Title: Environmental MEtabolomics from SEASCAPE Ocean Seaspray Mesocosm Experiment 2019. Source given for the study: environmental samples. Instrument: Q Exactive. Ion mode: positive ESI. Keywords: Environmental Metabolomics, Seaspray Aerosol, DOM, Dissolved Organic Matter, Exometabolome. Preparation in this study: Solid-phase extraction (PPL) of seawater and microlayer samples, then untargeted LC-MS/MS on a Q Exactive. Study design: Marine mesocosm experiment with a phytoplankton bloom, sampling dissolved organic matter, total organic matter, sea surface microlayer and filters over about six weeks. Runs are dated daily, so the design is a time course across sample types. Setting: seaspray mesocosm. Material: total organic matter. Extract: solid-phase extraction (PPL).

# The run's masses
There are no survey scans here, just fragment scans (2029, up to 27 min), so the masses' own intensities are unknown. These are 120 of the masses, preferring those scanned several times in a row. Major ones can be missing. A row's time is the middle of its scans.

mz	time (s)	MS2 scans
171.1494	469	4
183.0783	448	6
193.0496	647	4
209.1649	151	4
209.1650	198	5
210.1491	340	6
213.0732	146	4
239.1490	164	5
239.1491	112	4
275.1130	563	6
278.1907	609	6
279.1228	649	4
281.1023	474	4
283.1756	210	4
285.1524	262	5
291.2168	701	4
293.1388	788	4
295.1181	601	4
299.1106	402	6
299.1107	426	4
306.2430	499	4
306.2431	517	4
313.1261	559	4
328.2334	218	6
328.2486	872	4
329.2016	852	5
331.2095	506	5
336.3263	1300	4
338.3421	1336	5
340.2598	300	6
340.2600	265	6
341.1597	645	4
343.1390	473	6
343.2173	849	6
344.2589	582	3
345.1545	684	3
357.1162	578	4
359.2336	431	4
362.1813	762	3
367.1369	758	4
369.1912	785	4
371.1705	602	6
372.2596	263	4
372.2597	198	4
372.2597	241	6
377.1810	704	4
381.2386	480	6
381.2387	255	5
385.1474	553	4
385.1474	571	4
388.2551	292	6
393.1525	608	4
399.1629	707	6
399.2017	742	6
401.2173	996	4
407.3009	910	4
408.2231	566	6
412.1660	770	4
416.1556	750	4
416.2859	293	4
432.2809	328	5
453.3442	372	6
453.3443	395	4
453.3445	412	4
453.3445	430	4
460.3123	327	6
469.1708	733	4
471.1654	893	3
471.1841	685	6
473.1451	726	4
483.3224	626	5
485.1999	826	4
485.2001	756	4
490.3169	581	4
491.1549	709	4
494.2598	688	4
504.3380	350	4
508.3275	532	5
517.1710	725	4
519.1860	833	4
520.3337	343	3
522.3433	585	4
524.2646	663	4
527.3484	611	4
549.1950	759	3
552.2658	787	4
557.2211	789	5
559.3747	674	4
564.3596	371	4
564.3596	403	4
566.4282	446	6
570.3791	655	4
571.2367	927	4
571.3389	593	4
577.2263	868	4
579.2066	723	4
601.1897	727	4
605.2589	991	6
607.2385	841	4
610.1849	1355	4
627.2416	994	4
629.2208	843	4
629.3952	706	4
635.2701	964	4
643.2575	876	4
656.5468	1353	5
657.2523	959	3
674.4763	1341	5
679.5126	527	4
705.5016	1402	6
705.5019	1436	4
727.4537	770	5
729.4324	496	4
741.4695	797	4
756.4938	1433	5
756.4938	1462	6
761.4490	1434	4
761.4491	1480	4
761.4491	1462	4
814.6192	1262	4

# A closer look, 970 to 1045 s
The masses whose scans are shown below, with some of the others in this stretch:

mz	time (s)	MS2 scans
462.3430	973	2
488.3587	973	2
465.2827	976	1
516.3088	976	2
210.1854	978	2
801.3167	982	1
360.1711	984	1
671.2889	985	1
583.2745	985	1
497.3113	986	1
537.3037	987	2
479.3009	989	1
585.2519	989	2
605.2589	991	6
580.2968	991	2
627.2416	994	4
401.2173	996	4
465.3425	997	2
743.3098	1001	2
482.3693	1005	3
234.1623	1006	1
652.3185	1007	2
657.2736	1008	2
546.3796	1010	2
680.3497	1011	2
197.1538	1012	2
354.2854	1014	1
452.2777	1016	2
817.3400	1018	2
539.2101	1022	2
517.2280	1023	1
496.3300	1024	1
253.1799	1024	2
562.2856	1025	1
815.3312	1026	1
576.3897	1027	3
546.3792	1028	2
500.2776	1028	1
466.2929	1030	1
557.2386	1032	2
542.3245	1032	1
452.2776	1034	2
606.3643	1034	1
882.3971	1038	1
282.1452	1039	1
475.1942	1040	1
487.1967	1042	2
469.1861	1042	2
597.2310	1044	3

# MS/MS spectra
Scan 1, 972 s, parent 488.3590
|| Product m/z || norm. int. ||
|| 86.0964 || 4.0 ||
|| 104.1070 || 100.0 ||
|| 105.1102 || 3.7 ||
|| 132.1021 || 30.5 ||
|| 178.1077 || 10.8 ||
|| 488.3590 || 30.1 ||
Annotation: [M+H]+ of C26H49NO7; probably CCCCCCC=CCCCCCCCC(=O)OCC(O)COC(OCC[N+](C)(C)C)C(=O)[O-] or a near isomer.
Peaks:
- m/z 488.3590 precursor
- m/z 178.1077 C7H16NO4+
- m/z 132.1021 C6H14NO2+
- m/z 104.1070 C5H14NO+
- m/z 86.0964 C5H12N+

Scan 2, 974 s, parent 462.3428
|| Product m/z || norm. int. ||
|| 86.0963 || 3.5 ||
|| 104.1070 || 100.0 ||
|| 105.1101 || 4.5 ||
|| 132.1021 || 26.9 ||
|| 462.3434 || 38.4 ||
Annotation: Tentatively LDGCC 14:0, CCCCCCCCCCCCCC(=O)OCC(O)COC(OCC[N+](C)(C)C)C(=O)[O-] or a related isomer (C24H47NO7, [M+H]+).
Peaks:
- m/z 462.3434 precursor
- m/z 132.1021 C6H14NO2+
- m/z 104.1070 C5H14NO+

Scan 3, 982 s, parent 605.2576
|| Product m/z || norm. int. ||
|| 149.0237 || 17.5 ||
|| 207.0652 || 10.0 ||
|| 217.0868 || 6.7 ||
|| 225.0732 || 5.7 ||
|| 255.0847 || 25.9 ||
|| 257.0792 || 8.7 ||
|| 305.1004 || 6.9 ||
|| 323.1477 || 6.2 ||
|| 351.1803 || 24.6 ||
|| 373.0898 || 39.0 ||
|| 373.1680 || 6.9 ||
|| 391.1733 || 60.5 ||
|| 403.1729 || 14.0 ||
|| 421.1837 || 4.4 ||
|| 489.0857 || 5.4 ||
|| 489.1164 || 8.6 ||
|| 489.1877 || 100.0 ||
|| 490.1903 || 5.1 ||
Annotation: Tentative composition C29H42NaO12+.
Peaks:
- m/z 421.1837 C20H30NaO8+
- m/z 403.1729 C20H28NaO7+
- m/z 391.1733 C19H28NaO7+
- m/z 373.0898 C17H18NaO8+
- m/z 351.1803 C19H27O6+
- m/z 323.1477 C15H24NaO6+
- m/z 305.1004 C14H18NaO6+
- m/z 257.0792 C13H14NaO4+
- m/z 255.0847 C10H16NaO6+
- m/z 225.0732 C9H14NaO5+
- m/z 217.0868 C13H13O3+
- m/z 207.0652 C11H11O4+
- m/z 149.0237 C8H5O3+

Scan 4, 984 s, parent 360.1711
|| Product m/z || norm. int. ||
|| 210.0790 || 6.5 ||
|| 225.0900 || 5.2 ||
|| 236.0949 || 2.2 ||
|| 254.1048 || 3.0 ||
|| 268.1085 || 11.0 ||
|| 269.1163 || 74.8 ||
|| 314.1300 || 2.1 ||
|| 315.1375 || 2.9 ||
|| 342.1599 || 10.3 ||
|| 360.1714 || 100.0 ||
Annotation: Ion C22H22N3O2+, likely [M+H]+ of C22H21N3O2; structure open.
Peaks:
- m/z 360.1714 precursor
- m/z 342.1599 C22H20N3O+
- m/z 269.1163 C15H15N3O2+•
- m/z 268.1085 C15H14N3O2+

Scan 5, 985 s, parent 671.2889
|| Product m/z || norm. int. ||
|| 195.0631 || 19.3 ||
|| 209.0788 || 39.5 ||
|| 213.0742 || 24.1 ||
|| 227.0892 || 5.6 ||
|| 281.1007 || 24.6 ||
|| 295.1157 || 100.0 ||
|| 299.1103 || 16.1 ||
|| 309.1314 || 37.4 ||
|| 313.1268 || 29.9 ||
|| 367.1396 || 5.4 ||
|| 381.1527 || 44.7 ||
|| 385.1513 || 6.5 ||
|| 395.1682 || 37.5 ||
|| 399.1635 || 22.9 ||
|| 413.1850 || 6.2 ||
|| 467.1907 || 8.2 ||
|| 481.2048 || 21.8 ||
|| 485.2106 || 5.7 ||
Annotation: Ion C30H48NaO15+, likely [M+Na]+ of C30H48O15; structure open. Class: Carboxylic acids and derivatives.
Peaks:
- m/z 481.2048 C22H34NaO10+
- m/z 467.1907 C23H31O10+
- m/z 399.1635 C17H28NaO9+
- m/z 395.1682 C18H28NaO8+
- m/z 381.1527 C17H26NaO8+
- m/z 367.1396 C18H23O8+
- m/z 313.1268 C13H22NaO7+
- m/z 309.1314 C14H22NaO6+
- m/z 299.1103 C12H20NaO7+
- m/z 295.1157 C13H20NaO6+
- m/z 281.1007 C12H18NaO6+
- m/z 227.0892 C9H16NaO5+
- m/z 213.0742 C8H14NaO5+
- m/z 209.0788 C9H14NaO4+
- m/z 195.0631 C8H12NaO4+

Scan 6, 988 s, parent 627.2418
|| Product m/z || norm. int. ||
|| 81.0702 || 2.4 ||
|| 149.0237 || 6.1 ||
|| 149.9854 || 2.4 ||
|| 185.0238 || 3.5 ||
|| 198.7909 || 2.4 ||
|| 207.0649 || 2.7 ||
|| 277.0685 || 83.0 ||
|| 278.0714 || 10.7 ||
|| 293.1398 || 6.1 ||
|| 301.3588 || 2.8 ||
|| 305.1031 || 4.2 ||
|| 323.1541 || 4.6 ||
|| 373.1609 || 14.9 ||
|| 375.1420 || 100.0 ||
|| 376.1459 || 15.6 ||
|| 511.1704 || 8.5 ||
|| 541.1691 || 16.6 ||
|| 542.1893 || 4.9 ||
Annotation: Ion C31H40NaO12+, likely [M+Na]+ of C31H40O12; structure open.
Peaks:
- m/z 541.1691 C26H30NaO11+
- m/z 375.1420 C18H24NaO7+
- m/z 305.1031 C16H17O6+
- m/z 277.0685 C12H14NaO6+
- m/z 149.0237 C8H5O3+

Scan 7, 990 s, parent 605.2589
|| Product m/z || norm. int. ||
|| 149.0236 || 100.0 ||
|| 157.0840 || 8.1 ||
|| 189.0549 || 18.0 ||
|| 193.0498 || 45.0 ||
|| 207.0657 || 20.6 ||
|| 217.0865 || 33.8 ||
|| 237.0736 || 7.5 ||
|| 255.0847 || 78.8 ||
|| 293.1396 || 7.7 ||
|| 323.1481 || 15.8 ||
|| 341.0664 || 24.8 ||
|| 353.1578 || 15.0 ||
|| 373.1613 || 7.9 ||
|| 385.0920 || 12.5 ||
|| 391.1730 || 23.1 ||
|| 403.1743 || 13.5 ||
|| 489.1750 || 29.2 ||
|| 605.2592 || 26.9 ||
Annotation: Elutes with scan 6, and together they fit one molecule, C31H40O12, as [M+Na]+ there and [M+H]+ here. From this scan alone: Ion C29H42NaO12+, likely [M+Na]+ of C29H42O12; structure open. This scan alone may not settle the call.
Peaks:
- m/z 605.2592 precursor
- m/z 489.1750 C23H30NaO10+
- m/z 391.1730 C19H28NaO7+
- m/z 353.1578 C16H26NaO7+
- m/z 293.1396 C16H21O5+
- m/z 255.0847 C10H16NaO6+
- m/z 237.0736 C10H14NaO5+
- m/z 217.0865 C13H13O3+
- m/z 207.0657 C11H11O4+
- m/z 193.0498 C10H9O4+
- m/z 189.0549 C11H9O3+
- m/z 157.0840 C6H14NaO3+
- m/z 149.0236 C8H5O3+

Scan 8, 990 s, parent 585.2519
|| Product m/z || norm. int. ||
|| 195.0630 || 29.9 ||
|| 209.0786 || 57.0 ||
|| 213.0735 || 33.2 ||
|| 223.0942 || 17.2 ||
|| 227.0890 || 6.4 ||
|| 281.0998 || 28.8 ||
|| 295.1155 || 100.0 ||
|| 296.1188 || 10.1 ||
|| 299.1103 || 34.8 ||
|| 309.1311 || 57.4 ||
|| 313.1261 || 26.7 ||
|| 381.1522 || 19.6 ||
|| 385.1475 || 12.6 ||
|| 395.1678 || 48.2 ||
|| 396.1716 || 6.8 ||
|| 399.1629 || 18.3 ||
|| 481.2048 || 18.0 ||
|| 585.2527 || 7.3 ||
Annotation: Ion C26H42NaO13+, likely [M+Na]+ of C26H42O13; structure open. Class: Carboxylic acids and derivatives.
Peaks:
- m/z 585.2527 precursor
- m/z 481.2048 C22H34NaO10+
- m/z 399.1629 C17H28NaO9+
- m/z 395.1678 C18H28NaO8+
- m/z 385.1475 C16H26NaO9+
- m/z 381.1522 C17H26NaO8+
- m/z 313.1261 C13H22NaO7+
- m/z 309.1311 C14H22NaO6+
- m/z 299.1103 C12H20NaO7+
- m/z 295.1155 C13H20NaO6+
- m/z 281.0998 C12H18NaO6+
- m/z 227.0890 C9H16NaO5+
- m/z 223.0942 C10H16NaO4+
- m/z 213.0735 C8H14NaO5+
- m/z 209.0786 C9H14NaO4+
- m/z 195.0630 C8H12NaO4+

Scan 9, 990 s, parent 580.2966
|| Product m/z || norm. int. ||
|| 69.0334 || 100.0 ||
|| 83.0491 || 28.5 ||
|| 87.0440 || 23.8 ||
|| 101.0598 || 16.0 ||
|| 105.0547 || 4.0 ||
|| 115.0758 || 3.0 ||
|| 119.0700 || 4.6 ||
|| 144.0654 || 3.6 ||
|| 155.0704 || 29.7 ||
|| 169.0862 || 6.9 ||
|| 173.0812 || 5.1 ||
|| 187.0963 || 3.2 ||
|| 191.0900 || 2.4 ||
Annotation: Appears at about the same time as scan 8, and the two masses fit one molecule, C26H42O13, as [M+Na]+ there and [M+NH4]+ here. That would make the ion C26H46NO13+.
Peaks:
- m/z 173.0812 C8H13O4+
- m/z 169.0862 C9H13O3+
- m/z 155.0704 C8H11O3+
- m/z 119.0700 C5H11O3+
- m/z 101.0598 C5H9O2+
- m/z 87.0440 C4H7O2+
- m/z 83.0491 C5H7O+
- m/z 69.0334 C4H5O+

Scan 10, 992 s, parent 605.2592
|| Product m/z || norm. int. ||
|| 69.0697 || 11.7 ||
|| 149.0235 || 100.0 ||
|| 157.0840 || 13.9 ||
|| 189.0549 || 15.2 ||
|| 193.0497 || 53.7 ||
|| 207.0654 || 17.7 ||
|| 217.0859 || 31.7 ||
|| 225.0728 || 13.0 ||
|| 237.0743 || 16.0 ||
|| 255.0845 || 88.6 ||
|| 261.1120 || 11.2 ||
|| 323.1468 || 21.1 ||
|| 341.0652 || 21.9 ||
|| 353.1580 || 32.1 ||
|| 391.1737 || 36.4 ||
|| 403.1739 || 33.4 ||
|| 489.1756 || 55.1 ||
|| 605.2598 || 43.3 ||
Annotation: Comes out with scan 6, and together they fit one molecule, C31H40O12, as [M+Na]+ there and [M+H]+ here. The ion is then C31H41O12+.
Peaks:
- m/z 605.2598 precursor
- m/z 489.1756 C25H29O10+
- m/z 341.0652 C18H13O7+
- m/z 261.1120 C15H17O4+
- m/z 217.0859 C13H13O3+
- m/z 207.0654 C11H11O4+
- m/z 193.0497 C10H9O4+
- m/z 189.0549 C11H9O3+
- m/z 149.0235 C8H5O3+
- m/z 69.0697 C5H9+

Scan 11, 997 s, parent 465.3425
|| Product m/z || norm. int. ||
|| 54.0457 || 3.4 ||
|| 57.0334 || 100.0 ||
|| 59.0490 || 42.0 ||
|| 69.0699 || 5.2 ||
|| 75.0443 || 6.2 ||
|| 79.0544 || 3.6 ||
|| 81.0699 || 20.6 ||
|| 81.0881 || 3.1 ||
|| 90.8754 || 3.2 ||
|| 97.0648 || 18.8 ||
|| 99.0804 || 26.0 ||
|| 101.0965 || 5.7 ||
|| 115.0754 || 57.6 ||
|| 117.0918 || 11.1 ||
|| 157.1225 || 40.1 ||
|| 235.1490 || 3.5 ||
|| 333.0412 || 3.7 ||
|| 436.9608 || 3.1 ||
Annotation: Ion C24H49O8+, likely [M+H]+ of C24H48O8; structure open. Class: Organooxygen compounds.
Peaks:
- m/z 157.1225 C9H17O2+
- m/z 117.0918 C6H13O2+
- m/z 115.0754 C6H11O2+
- m/z 101.0965 C6H13O+
- m/z 99.0804 C6H11O+
- m/z 97.0648 C6H9O+
- m/z 81.0699 C6H9+
- m/z 75.0443 C3H7O2+
- m/z 69.0699 C5H9+
- m/z 59.0490 C3H7O+
- m/z 57.0334 C3H5O+
Possible structures (probability):
- 0.16 C=CCOCC(C)OCC(C)OCC(C)OCC(C)OCC(C)OCC(C)OCC(C)O as [M+H]+ (in silico)
- 0.10 PPG (8), CC(O)COC(C)COC(C)COC(C)COC(C)COC(C)COC(C)COC(C)CO as [M+H-H2O]+
- 0.74 not listed

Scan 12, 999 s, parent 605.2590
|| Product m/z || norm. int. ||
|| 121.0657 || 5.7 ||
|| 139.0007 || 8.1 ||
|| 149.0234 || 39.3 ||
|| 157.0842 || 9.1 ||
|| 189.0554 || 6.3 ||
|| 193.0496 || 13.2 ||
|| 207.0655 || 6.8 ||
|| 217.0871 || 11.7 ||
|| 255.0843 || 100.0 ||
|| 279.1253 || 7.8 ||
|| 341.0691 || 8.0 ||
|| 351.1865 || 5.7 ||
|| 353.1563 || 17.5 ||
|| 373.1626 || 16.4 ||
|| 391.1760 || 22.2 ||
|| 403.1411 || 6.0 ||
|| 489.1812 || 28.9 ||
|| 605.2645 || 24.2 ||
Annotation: Appears at about the same time as scan 6, and together they fit one molecule, C31H40O12, as [M+Na]+ there and [M+H]+ here. So this ion is probably C31H41O12+.

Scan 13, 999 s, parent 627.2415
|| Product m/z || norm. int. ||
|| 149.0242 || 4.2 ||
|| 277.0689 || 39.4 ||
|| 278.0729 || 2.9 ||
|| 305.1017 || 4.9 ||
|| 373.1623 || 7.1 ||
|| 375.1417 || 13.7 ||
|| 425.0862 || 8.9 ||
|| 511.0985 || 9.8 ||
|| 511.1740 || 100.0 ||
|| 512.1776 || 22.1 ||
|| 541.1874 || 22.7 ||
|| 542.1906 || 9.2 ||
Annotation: Ion C31H40NaO12+, likely [M+Na]+ of C31H40O12; structure open. This scan alone may not settle the call.
Peaks:
- m/z 375.1417 C18H24NaO7+
- m/z 373.1623 C19H26NaO6+
- m/z 305.1017 C16H17O6+
- m/z 277.0689 C12H14NaO6+
- m/z 149.0242 C8H5O3+

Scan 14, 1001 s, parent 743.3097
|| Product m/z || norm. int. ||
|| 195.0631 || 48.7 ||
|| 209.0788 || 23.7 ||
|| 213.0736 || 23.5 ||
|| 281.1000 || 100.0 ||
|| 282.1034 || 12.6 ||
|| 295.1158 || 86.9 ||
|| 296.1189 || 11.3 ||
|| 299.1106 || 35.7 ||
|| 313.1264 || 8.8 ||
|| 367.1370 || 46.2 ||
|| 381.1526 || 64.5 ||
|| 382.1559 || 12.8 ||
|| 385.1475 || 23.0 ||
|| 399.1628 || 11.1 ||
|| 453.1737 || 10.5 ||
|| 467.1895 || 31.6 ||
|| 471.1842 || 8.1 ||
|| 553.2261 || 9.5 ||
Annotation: Ion C33H52NaO17+, likely [M+Na]+ of C33H52O17; structure open. Class: Carboxylic acids and derivatives.
Peaks:
- m/z 553.2261 C25H38NaO12+
- m/z 471.1842 C20H32NaO11+
- m/z 467.1895 C21H32NaO10+
- m/z 453.1737 C20H30NaO10+
- m/z 399.1628 C17H28NaO9+
- m/z 385.1475 C16H26NaO9+
- m/z 381.1526 C17H26NaO8+
- m/z 367.1370 C16H24NaO8+
- m/z 313.1264 C13H22NaO7+
- m/z 299.1106 C12H20NaO7+
- m/z 295.1158 C13H20NaO6+
- m/z 281.1000 C12H18NaO6+
- m/z 213.0736 C8H14NaO5+
- m/z 209.0788 C9H14NaO4+
- m/z 195.0631 C8H12NaO4+
Possible structures for C33H52O17 [M+Na]+ (probability):
- 0.16 COC(=O)CC(C)OC(=O)CC(C)OC(=O)CC(C)OC(=O)CC(C)OC(=O)CC(C)OC(=O)CC(C)OC(=O)CC(C)OC(=O)CC(C)O (in silico)
- 0.84 not listed

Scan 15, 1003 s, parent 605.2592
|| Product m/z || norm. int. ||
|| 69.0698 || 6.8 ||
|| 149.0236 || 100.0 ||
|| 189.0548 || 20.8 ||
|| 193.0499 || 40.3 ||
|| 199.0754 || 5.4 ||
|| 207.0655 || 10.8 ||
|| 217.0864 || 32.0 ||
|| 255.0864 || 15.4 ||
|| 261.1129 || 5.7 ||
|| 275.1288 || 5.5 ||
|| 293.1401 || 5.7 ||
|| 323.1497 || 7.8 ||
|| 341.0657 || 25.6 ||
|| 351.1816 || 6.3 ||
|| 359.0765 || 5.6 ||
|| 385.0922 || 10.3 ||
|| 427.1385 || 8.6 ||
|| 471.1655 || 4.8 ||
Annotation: This mass peaks at the same time as that of scan 6, and together they fit one molecule, C31H40O12, as [M+Na]+ there and [M+H]+ here. That would make the ion C31H41O12+.
Peaks:
- m/z 471.1655 C25H27O9+
- m/z 427.1385 C23H23O8+
- m/z 385.0922 C20H17O8+
- m/z 359.0765 C18H15O8+
- m/z 341.0657 C18H13O7+
- m/z 323.1497 C17H23O6+
- m/z 275.1288 C16H19O4+
- m/z 261.1129 C15H17O4+
- m/z 255.0864 C12H15O6+
- m/z 217.0864 C13H13O3+
- m/z 207.0655 C11H11O4+
- m/z 199.0754 C13H11O2+
- m/z 193.0499 C10H9O4+
- m/z 189.0548 C11H9O3+
- m/z 149.0236 C8H5O3+
- m/z 69.0698 C5H9+

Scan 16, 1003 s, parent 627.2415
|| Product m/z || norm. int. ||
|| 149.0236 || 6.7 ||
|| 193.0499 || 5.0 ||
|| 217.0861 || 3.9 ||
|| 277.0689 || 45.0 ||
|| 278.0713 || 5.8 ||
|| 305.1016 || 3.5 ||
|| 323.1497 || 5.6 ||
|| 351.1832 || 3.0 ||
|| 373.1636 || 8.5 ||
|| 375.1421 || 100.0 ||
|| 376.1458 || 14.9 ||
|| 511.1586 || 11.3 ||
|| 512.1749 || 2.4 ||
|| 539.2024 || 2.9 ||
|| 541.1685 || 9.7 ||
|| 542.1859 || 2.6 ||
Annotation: Ion C31H40NaO12+, likely [M+Na]+ of C31H40O12; structure open.
Peaks:
- m/z 541.1685 C26H30NaO11+
- m/z 511.1586 C25H28NaO10+
- m/z 375.1421 C18H24NaO7+
- m/z 373.1636 C19H26NaO6+
- m/z 323.1497 C17H23O6+
- m/z 277.0689 C12H14NaO6+
- m/z 193.0499 C10H9O4+
- m/z 149.0236 C8H5O3+

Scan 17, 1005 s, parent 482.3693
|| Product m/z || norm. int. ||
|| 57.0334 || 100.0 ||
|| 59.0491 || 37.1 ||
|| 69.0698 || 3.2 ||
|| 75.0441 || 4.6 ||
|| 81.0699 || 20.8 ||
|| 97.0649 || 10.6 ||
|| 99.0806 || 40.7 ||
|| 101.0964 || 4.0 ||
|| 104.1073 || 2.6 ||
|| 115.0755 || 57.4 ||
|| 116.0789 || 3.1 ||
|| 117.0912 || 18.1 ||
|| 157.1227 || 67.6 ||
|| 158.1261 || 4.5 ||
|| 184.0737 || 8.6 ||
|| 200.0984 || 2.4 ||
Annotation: Ion C24H52NO8+, likely [M+NH4]+ of C24H48O8; structure open. Class: Organooxygen compounds.
Peaks:
- m/z 157.1227 C9H17O2+
- m/z 117.0912 C6H13O2+
- m/z 115.0755 C6H11O2+
- m/z 101.0964 C6H13O+
- m/z 99.0806 C6H11O+
- m/z 97.0649 C6H9O+
- m/z 81.0699 C6H9+
- m/z 75.0441 C3H7O2+
- m/z 59.0491 C3H7O+
- m/z 57.0334 C3H5O+
Possible structures for C24H48O8 [M+NH4]+ (probability):
- 0.22 C=CCOCC(C)OCC(C)OCC(C)OCC(C)OCC(C)OCC(C)OCC(C)O (in silico)
- 0.78 not listed

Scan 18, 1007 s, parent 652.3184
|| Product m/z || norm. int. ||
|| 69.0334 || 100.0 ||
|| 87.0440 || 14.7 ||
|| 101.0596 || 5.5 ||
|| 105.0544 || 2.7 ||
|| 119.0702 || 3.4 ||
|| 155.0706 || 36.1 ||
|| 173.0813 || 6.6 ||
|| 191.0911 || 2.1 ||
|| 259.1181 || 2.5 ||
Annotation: Ion C29H50NO15+, likely [M+NH4]+ of C29H46O15; structure open. Class: Carboxylic acids and derivatives.
Peaks:
- m/z 173.0813 C8H13O4+
- m/z 155.0706 C8H11O3+
- m/z 101.0596 C5H9O2+
- m/z 87.0440 C4H7O2+
- m/z 69.0334 C4H5O+
Possible structures for C29H46O15 [M+NH4]+ (probability):
- 0.17 COC(=O)CC(C)OC(=O)CC(C)OC(=O)CC(C)OC(=O)CC(C)OC(=O)CC(C)OC(=O)CC(C)OC(=O)CC(C)O (in silico)
- 0.83 not listed

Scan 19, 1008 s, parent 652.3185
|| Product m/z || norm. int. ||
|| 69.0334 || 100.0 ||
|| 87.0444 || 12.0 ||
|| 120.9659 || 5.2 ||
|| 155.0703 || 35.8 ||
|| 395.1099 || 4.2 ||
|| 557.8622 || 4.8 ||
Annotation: Ion C29H50NO15+, likely [M+NH4]+ of C29H46O15; structure open.
Peaks:
- m/z 155.0703 C8H11O3+
- m/z 87.0444 C4H7O2+
- m/z 69.0334 C4H5O+
Possible structures for C29H46O15 [M+NH4]+ (probability):
- 0.17 COC(=O)CC(C)OC(=O)CC(C)OC(=O)CC(C)OC(=O)CC(C)OC(=O)CC(C)OC(=O)CC(C)OC(=O)CC(C)O (in silico)
- 0.83 not listed

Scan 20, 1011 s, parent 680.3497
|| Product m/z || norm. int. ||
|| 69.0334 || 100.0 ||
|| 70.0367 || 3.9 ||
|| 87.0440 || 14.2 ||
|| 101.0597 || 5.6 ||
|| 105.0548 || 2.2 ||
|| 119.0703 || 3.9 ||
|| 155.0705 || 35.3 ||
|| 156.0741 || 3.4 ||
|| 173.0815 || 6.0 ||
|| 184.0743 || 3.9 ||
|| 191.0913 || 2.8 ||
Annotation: Ion C31H54NO15+, likely [M+NH4]+ of C31H50O15; structure open. Class: Carboxylic acids and derivatives.
Peaks:
- m/z 173.0815 C8H13O4+
- m/z 155.0705 C8H11O3+
- m/z 101.0597 C5H9O2+
- m/z 87.0440 C4H7O2+
- m/z 69.0334 C4H5O+
Possible structures for C31H50O15 [M+NH4]+ (probability):
- 0.13 CCOC(=O)CC(C)OC(=O)CC(C)OC(=O)CC(C)OC(=O)CC(C)OC(=O)CC(C)OC(=O)CC(C)OC(=O)CC(C)OC (in silico)
- 0.10 CC(O)CC(=O)OC(C)CC(=O)OC(C)CC(=O)OC(C)CC(=O)OC(C)CC(=O)OC(C)CC(=O)OC(C)CC(=O)OC(C)C (in silico)
- 0.77 not listed

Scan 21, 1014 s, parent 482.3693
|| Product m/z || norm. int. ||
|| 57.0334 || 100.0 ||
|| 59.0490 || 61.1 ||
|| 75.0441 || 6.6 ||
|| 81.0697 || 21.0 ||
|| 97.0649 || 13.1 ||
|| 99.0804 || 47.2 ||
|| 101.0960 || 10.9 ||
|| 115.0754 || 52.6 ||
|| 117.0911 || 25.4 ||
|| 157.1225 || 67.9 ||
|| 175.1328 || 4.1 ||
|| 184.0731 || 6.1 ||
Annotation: Ion C24H52NO8+, likely [M+NH4]+ of C24H48O8; structure open. Class: Organooxygen compounds.
Peaks:
- m/z 175.1328 C9H19O3+
- m/z 157.1225 C9H17O2+
- m/z 117.0911 C6H13O2+
- m/z 115.0754 C6H11O2+
- m/z 101.0960 C6H13O+
- m/z 99.0804 C6H11O+
- m/z 97.0649 C6H9O+
- m/z 81.0697 C6H9+
- m/z 75.0441 C3H7O2+
- m/z 59.0490 C3H7O+
- m/z 57.0334 C3H5O+
Possible structures for C24H48O8 [M+NH4]+ (probability):
- 0.22 C=CCOCC(C)OCC(C)OCC(C)OCC(C)OCC(C)OCC(C)OCC(C)O (in silico)
- 0.78 not listed

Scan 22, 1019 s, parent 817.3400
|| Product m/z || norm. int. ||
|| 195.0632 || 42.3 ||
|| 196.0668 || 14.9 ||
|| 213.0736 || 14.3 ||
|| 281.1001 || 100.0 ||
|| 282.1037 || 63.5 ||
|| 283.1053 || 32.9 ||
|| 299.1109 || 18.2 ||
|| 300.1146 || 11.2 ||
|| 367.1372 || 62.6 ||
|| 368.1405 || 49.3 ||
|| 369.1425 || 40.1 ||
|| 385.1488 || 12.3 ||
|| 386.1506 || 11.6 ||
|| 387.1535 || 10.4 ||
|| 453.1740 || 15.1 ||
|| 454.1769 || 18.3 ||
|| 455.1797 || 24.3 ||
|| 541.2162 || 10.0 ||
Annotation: Tentative composition C36H56NaO19+. What was isolated is the M+2 isotope of that ion.

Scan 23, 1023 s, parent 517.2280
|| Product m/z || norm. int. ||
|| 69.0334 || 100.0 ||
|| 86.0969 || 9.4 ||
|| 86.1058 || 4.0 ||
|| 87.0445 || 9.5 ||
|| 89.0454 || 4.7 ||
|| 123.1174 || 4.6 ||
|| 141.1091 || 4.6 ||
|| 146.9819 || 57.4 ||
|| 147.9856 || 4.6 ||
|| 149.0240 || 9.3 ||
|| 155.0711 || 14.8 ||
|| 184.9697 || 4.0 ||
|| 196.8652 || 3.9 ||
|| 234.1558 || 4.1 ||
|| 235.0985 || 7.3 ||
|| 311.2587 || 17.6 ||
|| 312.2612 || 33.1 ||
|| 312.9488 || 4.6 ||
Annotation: Tentative composition C24H37O12+. This scan alone may not settle the call.
Peaks:
- m/z 155.0711 C8H11O3+
- m/z 149.0240 C8H5O3+
- m/z 123.1174 C9H15+
- m/z 87.0445 C4H7O2+
- m/z 69.0334 C4H5O+
Possible structures (probability):
- 0.20 CC1CC(=O)OC(C)CC(=O)OC(C)CC(=O)OC(C)CC(=O)OC(C)CC(=O)OC(C)CC(=O)O1 as [M+H]+
- 0.09 CC(O)CC(=O)OC(C)CC(=O)OC(C)CC(=O)OC(C)CC(=O)OC(C)CC(=O)OC(C)CC(=O)O as [M+H-H2O]+
- 0.04 3-(3-but-3-enoyloxybutanoyloxy)butanoic acid, C=CCC(=O)OC(C)CC(=O)OC(C)CC(=O)O as [2M+H]+
- 0.67 not listed

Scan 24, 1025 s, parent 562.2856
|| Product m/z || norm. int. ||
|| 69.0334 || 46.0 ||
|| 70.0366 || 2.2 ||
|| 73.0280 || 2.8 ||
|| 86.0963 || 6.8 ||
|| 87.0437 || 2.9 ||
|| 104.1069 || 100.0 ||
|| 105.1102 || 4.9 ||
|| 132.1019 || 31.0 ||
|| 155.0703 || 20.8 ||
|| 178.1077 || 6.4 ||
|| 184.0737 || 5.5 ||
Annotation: Tentative formulas, best first: C26H44NO12+, score 0.57. Assuming C26H44NO12+: fragments: 178.1077 C7H16NO4+, 155.0703 C8H11O3+, 69.0334 C4H5O+.

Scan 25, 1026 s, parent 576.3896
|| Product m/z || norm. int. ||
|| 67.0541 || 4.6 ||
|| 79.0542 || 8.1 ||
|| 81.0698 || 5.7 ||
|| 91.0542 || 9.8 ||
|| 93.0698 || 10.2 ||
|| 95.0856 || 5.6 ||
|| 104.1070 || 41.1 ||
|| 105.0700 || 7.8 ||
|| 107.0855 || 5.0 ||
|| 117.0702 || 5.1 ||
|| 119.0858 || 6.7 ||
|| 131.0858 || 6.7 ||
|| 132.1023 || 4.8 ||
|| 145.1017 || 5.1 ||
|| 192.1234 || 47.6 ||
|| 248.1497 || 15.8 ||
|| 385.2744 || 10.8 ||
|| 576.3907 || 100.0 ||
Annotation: Tentative composition C33H54NO7+.
Peaks:
- m/z 576.3907 precursor
- m/z 385.2744 C25H37O3+
- m/z 248.1497 C11H22NO5+
- m/z 192.1234 C8H18NO4+
- m/z 145.1017 C11H13+
- m/z 132.1023 C6H14NO2+
- m/z 131.0858 C10H11+
- m/z 119.0858 C9H11+
- m/z 117.0702 C9H9+
- m/z 107.0855 C8H11+
- m/z 105.0700 C8H9+
- m/z 104.1070 C5H14NO+
- m/z 95.0856 C7H11+
- m/z 93.0698 C7H9+
- m/z 91.0542 C7H7+
- m/z 81.0698 C6H9+
- m/z 79.0542 C6H7+
- m/z 67.0541 C5H7+

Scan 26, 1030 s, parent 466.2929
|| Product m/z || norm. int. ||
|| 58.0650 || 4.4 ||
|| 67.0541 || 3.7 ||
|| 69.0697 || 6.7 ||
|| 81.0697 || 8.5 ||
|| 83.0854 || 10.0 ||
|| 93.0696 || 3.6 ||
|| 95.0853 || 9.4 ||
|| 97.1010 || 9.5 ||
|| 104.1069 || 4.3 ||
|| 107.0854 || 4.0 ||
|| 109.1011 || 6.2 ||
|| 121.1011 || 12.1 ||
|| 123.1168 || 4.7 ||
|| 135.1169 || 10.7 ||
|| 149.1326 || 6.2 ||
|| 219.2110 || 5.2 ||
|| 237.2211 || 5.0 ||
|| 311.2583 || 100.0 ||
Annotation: Ion formula C22H45NO7P+; adduct and structure open. Class: Glycerophospholipids.
Peaks:
- m/z 311.2583 C19H35O3+
- m/z 237.2211 C16H29O+
- m/z 219.2110 C16H27+
- m/z 149.1326 C11H17+
- m/z 135.1169 C10H15+
- m/z 123.1168 C9H15+
- m/z 121.1011 C9H13+
- m/z 109.1011 C8H13+
- m/z 107.0854 C8H11+
- m/z 104.1069 C5H14NO+
- m/z 97.1010 C7H13+
- m/z 95.0853 C7H11+
- m/z 83.0854 C6H11+
- m/z 81.0697 C6H9+
- m/z 69.0697 C5H9+
- m/z 58.0650 C3H8N+

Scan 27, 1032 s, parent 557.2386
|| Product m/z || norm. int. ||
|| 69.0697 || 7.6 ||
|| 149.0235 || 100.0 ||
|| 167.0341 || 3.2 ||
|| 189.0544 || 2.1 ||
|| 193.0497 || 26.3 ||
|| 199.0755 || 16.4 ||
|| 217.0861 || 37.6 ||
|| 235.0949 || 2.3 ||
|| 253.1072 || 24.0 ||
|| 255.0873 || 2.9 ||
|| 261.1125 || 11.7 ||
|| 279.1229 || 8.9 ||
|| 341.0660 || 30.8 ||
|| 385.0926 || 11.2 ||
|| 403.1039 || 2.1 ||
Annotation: Tentative composition C30H37O10+.
Peaks:
- m/z 385.0926 C20H17O8+
- m/z 341.0660 C18H13O7+
- m/z 279.1229 C15H19O5+
- m/z 261.1125 C15H17O4+
- m/z 253.1072 C13H17O5+
- m/z 217.0861 C13H13O3+
- m/z 199.0755 C13H11O2+
- m/z 193.0497 C10H9O4+
- m/z 149.0235 C8H5O3+
- m/z 69.0697 C5H9+

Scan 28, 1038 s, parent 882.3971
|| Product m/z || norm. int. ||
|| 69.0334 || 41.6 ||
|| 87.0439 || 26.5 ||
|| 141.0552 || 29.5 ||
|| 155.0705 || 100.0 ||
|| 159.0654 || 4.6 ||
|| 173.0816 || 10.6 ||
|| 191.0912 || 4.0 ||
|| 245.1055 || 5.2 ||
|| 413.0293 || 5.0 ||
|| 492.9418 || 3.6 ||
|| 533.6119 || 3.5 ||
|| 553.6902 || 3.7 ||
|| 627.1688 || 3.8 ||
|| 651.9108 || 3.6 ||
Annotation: By mass alone: 155.0705 C8H11O3+, 141.0552 C7H9O3+, 87.0439 C4H7O2+, 69.0334 C4H5O+.

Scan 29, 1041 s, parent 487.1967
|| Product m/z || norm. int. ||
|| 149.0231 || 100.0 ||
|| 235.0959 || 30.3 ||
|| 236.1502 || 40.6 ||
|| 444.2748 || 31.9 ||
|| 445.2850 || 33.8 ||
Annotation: Ion formula C26H31O9+; adduct and structure open. This scan alone may not settle the call.
Peaks:
- m/z 235.0959 C13H15O4+
- m/z 149.0231 C8H5O3+

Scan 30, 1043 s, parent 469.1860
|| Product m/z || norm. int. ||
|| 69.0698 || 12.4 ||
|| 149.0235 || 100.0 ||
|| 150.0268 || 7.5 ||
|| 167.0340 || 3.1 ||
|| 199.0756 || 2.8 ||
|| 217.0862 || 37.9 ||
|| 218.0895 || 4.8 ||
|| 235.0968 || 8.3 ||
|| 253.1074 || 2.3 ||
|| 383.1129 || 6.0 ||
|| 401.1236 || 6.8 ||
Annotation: Tentative composition C26H29O8+.
Peaks:
- m/z 401.1236 C21H21O8+
- m/z 383.1129 C21H19O7+
- m/z 235.0968 C13H15O4+
- m/z 217.0862 C13H13O3+
- m/z 149.0235 C8H5O3+
- m/z 69.0698 C5H9+

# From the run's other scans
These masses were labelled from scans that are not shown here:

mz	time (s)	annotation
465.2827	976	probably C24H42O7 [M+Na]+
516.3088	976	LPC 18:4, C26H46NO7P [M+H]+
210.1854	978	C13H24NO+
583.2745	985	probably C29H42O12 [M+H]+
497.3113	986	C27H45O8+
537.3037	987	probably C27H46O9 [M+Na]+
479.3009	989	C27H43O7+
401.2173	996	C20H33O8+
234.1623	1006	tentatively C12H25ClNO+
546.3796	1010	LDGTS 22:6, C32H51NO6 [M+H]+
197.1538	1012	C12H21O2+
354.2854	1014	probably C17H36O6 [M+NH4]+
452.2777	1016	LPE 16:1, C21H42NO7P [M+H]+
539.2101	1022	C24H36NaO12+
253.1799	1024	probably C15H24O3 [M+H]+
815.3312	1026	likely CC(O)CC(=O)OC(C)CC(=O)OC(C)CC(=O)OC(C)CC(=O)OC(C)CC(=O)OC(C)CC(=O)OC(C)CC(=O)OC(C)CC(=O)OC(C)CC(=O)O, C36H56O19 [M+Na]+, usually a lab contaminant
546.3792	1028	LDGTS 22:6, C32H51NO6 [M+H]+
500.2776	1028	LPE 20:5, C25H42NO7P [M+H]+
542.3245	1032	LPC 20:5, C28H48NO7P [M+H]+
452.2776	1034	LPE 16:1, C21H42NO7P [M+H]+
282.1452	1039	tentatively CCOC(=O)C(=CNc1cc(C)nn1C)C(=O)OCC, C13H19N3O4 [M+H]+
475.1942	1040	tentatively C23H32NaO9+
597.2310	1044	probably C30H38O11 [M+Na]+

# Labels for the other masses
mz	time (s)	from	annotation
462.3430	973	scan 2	tentatively LDGCC 14:0 or an isomer, C24H47NO7 [M+H]+
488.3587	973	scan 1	likely CCCCCCC=CCCCCCCCC(=O)OCC(O)COC(OCC[N+](C)(C)C)C(=O)[O-] or an isomer, C26H49NO7 [M+H]+
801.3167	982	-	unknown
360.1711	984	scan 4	probably C22H21N3O2 [M+H]+
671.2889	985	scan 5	probably C30H48O15 [M+Na]+
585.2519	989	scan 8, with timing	probably [M+Na]+ of the molecule that gives 580.2968 (C26H42O13)
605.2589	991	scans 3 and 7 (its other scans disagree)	probably C29H42O12 [M+Na]+
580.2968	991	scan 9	probably C26H42O13 [M+NH4]+
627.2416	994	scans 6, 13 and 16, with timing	probably C31H40O12 [M+Na]+, though it may just be [M+2Na-H]+ of the molecule that gives 605.2589 (C29H42O12)
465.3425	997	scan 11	probably C24H48O8 [M+H]+
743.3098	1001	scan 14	probably C33H52O17 [M+Na]+
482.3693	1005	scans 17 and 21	probably C24H48O8 [M+NH4]+
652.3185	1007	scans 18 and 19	probably C29H46O15 [M+NH4]+
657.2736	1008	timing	probably [M+Na]+ of the molecule that gives 652.3185 (C29H46O15)
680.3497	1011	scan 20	probably C31H50O15 [M+NH4]+
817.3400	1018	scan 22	perhaps an isotope peak of C36H56NaO19+
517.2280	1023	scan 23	tentatively C24H37O12+
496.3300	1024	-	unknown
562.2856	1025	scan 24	unknown
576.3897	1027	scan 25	tentatively C33H54NO7+
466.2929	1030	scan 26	C22H45NO7P+
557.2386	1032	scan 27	tentatively C30H37O10+
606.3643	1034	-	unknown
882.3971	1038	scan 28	unknown
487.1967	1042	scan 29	probably C26H31O9+
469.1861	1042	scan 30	tentatively C26H29O8+

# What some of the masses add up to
- At 991 s, 2 masses probably come from one molecule, C26H42O13: 580.2968 [M+NH4]+ and 585.2519 [M+Na]+.
- At 1007 s, 2 masses probably come from one molecule, C29H46O15: 652.3185 [M+NH4]+ and 657.2736 [M+Na]+.